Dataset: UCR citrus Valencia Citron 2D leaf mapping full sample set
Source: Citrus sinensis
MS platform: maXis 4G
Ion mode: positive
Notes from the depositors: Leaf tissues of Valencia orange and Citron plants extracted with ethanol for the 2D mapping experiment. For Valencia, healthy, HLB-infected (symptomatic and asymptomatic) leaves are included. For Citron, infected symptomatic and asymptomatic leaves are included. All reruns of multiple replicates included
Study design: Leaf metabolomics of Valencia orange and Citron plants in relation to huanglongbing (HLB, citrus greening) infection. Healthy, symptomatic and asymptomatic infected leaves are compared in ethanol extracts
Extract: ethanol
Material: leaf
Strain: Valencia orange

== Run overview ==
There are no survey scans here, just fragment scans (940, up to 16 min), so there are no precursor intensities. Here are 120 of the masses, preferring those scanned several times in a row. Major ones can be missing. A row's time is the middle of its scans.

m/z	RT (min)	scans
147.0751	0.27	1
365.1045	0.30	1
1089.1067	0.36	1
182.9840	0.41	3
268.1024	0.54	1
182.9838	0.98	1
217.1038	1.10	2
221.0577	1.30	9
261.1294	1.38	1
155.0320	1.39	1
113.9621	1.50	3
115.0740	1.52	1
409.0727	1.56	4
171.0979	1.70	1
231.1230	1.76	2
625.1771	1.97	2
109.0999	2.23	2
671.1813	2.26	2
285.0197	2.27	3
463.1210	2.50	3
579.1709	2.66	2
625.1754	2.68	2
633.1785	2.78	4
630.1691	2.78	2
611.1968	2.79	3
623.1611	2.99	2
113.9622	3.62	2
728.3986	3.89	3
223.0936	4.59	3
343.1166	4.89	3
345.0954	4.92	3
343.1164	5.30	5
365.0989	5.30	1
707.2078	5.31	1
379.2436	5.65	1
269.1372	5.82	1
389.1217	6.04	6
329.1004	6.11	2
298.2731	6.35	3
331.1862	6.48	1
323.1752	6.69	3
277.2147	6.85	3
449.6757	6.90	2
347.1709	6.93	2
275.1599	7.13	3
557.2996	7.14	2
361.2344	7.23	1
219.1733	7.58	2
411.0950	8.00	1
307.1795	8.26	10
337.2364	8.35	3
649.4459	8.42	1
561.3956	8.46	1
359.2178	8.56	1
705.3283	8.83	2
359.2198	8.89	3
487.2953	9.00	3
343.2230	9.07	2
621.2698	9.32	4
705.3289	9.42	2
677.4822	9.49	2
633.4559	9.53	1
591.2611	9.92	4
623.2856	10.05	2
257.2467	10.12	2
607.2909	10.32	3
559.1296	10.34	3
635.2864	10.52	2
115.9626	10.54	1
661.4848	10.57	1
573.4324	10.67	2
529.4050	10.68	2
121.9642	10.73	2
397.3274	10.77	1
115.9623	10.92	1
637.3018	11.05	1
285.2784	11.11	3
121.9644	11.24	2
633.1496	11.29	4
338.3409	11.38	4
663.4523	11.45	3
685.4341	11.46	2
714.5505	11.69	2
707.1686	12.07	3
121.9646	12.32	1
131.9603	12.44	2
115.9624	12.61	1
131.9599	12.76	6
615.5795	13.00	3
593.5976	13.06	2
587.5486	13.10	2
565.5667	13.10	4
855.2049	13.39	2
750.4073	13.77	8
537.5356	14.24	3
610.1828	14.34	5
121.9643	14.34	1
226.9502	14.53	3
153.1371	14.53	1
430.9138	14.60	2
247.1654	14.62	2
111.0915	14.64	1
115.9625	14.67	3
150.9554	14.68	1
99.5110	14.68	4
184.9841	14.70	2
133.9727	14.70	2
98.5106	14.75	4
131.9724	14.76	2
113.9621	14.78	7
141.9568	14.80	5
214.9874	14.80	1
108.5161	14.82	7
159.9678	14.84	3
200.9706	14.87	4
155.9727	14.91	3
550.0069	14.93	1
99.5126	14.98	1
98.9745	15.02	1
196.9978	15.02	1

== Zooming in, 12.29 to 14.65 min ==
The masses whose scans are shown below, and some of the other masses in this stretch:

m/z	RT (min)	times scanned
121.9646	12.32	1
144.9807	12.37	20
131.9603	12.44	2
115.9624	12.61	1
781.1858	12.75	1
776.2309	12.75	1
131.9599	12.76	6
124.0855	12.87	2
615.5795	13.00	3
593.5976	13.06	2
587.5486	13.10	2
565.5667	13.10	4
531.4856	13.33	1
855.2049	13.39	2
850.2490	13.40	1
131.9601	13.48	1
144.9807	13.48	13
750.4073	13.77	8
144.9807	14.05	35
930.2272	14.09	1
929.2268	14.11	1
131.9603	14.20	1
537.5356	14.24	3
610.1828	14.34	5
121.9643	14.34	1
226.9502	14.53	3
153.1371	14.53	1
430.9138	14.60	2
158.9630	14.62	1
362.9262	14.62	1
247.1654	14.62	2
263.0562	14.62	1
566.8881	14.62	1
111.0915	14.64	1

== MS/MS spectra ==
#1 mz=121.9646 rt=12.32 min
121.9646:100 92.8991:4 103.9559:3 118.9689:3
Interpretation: Likely inorganic or metal-containing ion. This scan alone may not settle the call. (p = 0.77)

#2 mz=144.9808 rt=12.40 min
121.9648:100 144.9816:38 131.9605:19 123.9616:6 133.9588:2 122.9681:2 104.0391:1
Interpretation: Likely inorganic or metal-containing ion. (p = 0.80)

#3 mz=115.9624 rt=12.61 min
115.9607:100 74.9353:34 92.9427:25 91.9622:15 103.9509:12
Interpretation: Likely inorganic or metal-containing ion. This scan alone may not settle the call. (p = 0.78)

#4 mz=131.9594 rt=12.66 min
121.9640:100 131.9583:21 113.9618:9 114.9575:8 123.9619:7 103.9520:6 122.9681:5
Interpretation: Likely inorganic or metal-containing ion. This scan alone may not settle the call. (p = 0.75)

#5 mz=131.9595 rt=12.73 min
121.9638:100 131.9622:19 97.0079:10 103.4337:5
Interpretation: Reads as aluminium adduct ion (AlH2O5Na+). (p = 0.51)

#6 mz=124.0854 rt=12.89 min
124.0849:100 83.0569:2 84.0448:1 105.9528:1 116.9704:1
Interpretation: Ion formula probably C4H11N3Na+. This scan alone may not settle the call.

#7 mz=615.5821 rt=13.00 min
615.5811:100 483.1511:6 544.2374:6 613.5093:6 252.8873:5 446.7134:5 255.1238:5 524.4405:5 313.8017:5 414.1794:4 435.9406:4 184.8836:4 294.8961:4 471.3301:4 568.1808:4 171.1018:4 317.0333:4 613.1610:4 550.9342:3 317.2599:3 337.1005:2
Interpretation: Ion formula probably C38H76N2NaO2+. This ion alone may not settle the call.

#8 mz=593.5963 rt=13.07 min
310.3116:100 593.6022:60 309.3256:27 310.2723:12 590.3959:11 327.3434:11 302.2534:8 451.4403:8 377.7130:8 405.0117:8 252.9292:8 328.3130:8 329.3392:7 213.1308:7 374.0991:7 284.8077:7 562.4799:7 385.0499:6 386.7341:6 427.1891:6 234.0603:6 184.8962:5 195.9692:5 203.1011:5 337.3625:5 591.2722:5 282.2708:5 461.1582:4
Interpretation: Formula candidates: C38H77N2O2+ 0.36.

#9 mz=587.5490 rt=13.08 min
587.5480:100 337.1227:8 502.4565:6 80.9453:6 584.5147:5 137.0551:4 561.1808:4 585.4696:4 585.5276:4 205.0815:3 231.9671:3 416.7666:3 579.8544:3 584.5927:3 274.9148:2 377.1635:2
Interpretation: Ion formula probably C36H72N2NaO2+. This ion alone may not settle the call.

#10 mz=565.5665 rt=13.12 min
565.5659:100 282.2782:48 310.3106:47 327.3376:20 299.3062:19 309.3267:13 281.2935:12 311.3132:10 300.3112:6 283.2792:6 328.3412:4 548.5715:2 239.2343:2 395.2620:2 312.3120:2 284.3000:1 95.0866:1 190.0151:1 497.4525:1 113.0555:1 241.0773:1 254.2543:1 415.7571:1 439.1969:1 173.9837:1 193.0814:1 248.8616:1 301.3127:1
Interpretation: [M+H]+ of C36H72N2O2; probably N-[2-(hexadecanoylamino)ethyl]octadecanamide, CCCCCCCCCCCCCCCCCC(=O)NCCNC(=O)CCCCCCCCCCCCCCC or a near isomer. (p = 0.72).
Annotated peaks: 565.5659 precursor | 327.3376 C20H43N2O+ | 310.3106 C20H40NO+ | 309.3267 C20H41N2+ | 299.3062 C18H39N2O+ | 282.2782 C18H36NO+ | 281.2935 C18H37N2+

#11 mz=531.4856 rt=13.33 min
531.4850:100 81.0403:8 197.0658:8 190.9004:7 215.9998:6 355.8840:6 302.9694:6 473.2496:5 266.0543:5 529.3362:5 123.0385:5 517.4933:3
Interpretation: Composition C32H64N2NaO2+; not identified further. This ion alone may not settle the call.

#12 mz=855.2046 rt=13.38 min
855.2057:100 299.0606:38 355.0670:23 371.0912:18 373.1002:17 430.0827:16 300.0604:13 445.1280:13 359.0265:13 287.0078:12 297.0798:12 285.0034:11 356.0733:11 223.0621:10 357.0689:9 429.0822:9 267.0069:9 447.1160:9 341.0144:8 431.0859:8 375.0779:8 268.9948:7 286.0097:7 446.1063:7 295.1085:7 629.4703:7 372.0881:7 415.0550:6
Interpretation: Ion formula probably C42H40NaO18+. This scan alone may not settle the call. (p = 0.71).
Annotated peaks: 855.2057 precursor | 355.0670 C15H15O10+ | 341.0144 C13H9O11+ | 299.0606 C9H15O11+

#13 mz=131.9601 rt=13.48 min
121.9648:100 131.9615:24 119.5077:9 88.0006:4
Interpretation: Likely inorganic or metal-containing ion. This scan alone may not settle the call. (p = 0.72)

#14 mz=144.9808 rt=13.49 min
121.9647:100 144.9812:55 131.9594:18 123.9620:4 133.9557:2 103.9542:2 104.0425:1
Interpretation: Likely inorganic or metal-containing ion. This scan alone may not settle the call. (p = 0.77)

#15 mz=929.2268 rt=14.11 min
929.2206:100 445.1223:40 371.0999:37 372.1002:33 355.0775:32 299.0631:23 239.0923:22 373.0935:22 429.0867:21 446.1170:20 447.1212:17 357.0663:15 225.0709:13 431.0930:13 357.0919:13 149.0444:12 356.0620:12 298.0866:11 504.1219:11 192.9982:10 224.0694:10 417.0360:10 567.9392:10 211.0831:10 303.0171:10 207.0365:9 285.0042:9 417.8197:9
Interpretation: Likely siloxane background ion. This scan alone may not settle the call. (p = 0.93)

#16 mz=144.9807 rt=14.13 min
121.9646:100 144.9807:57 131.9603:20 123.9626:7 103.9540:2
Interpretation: Likely inorganic or metal-containing ion. (p = 0.80)

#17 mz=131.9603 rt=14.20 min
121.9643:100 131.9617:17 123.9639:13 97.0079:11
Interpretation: Likely inorganic or metal-containing ion. This scan alone may not settle the call. (p = 0.76)

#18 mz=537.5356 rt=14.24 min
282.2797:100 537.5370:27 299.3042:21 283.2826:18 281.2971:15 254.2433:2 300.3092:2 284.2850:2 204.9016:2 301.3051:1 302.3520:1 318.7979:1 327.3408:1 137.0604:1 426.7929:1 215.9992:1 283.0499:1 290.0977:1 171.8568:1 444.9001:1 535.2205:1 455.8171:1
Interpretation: [M+H]+ of C34H68N2O2; a weak lead is N-[2-(hexadecanoylamino)ethyl]hexadecanamide, CCCCCCCCCCCCCCCC(=O)NCCNC(=O)CCCCCCCCCCCCCCC or something close to it. (p = 0.59). Class: Fatty Acyls. This scan alone may not settle the call.
Annotated peaks: 537.5370 precursor | 299.3042 C18H39N2O+ | 282.2797 C18H36NO+

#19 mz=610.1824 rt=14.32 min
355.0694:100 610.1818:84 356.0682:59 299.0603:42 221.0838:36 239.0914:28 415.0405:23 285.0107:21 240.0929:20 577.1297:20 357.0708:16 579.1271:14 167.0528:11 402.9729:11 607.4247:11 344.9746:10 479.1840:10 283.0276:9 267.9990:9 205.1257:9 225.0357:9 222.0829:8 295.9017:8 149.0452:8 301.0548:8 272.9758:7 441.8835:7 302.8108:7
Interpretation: Likely siloxane background ion. This scan alone may not settle the call. (p = 0.93)

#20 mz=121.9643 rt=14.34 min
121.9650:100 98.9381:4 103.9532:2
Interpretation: Likely inorganic or metal-containing ion. This scan alone may not settle the call. (p = 0.76)

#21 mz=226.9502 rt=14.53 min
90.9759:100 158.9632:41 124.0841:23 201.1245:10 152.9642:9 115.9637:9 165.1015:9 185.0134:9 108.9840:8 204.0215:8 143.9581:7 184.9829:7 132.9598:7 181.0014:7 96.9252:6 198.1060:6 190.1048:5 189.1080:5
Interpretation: Likely salt cluster ion. This scan alone may not settle the call. (p = 0.95)

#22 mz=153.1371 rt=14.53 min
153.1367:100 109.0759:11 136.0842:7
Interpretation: Ion formula probably C9H17N2+. This scan alone may not settle the call. (p = 0.68).
Annotated peaks: 153.1367 precursor | 109.0759 C6H9N2+ loss of C3H8

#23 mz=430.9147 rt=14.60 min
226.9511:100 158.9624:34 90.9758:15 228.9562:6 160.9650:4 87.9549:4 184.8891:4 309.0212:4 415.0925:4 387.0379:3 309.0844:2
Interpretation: Likely salt cluster ion. (p = 0.80)

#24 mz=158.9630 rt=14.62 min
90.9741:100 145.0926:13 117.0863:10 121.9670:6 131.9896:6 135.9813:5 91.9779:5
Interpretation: Likely salt cluster ion. (p = 0.80)

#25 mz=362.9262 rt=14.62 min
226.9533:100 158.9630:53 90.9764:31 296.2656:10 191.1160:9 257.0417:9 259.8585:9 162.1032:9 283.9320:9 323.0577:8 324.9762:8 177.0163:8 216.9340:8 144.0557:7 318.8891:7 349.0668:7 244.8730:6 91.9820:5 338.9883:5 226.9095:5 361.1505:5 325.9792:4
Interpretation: Likely salt cluster ion. (p = 0.80)

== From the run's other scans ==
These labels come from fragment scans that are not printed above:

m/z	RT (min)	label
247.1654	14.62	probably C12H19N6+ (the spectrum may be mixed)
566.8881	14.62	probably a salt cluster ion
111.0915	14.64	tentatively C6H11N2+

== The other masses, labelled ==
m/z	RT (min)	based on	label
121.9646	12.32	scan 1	probably an inorganic or metal-containing ion
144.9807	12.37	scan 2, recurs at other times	probably an inorganic or metal-containing ion (perhaps background, or a peak's tail)
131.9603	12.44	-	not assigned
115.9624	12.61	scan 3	probably an inorganic or metal-containing ion
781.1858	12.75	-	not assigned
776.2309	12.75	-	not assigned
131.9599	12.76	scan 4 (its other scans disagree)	probably an inorganic or metal-containing ion
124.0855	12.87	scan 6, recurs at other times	tentatively C4H11N3Na+ (perhaps background, or a peak's tail)
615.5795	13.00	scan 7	tentatively C38H76N2NaO2+
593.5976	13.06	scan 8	not assigned
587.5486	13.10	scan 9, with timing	probably [M+Na]+ of the molecule that gives 565.5667 (likely N-[2-(hexadecanoylamino)ethyl]octadecanamide or an isomer), usually a lab contaminant
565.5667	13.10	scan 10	likely N-[2-(hexadecanoylamino)ethyl]octadecanamide or an isomer, C36H72N2O2 [M+H]+, usually a lab contaminant
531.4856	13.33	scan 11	probably C32H64N2NaO2+
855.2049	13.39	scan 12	tentatively C42H40NaO18+
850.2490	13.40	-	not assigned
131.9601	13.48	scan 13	probably an inorganic or metal-containing ion
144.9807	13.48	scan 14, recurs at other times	probably an inorganic or metal-containing ion (perhaps background, or a peak's tail)
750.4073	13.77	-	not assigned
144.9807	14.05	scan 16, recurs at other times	probably an inorganic or metal-containing ion (perhaps background, or a peak's tail)
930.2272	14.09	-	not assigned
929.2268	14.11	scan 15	probably a siloxane background ion
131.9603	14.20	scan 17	probably an inorganic or metal-containing ion
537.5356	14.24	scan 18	tentatively N-[2-(hexadecanoylamino)ethyl]hexadecanamide or an isomer, C34H68N2O2 [M+H]+, usually a lab contaminant
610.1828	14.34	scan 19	probably a siloxane background ion
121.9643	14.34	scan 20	probably an inorganic or metal-containing ion
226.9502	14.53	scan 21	probably a salt cluster ion
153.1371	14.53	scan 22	tentatively C9H17N2+
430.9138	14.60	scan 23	probably a salt cluster ion
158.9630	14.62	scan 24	probably a salt cluster ion
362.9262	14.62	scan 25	probably a salt cluster ion
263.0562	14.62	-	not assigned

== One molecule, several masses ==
- At 13.10 min, 2 masses probably come from one molecule, likely N-[2-(hexadecanoylamino)ethyl]octadecanamide or an isomer (C36H72N2O2), usually a lab contaminant: 565.5667 [M+H]+ and 587.5486 [M+Na]+.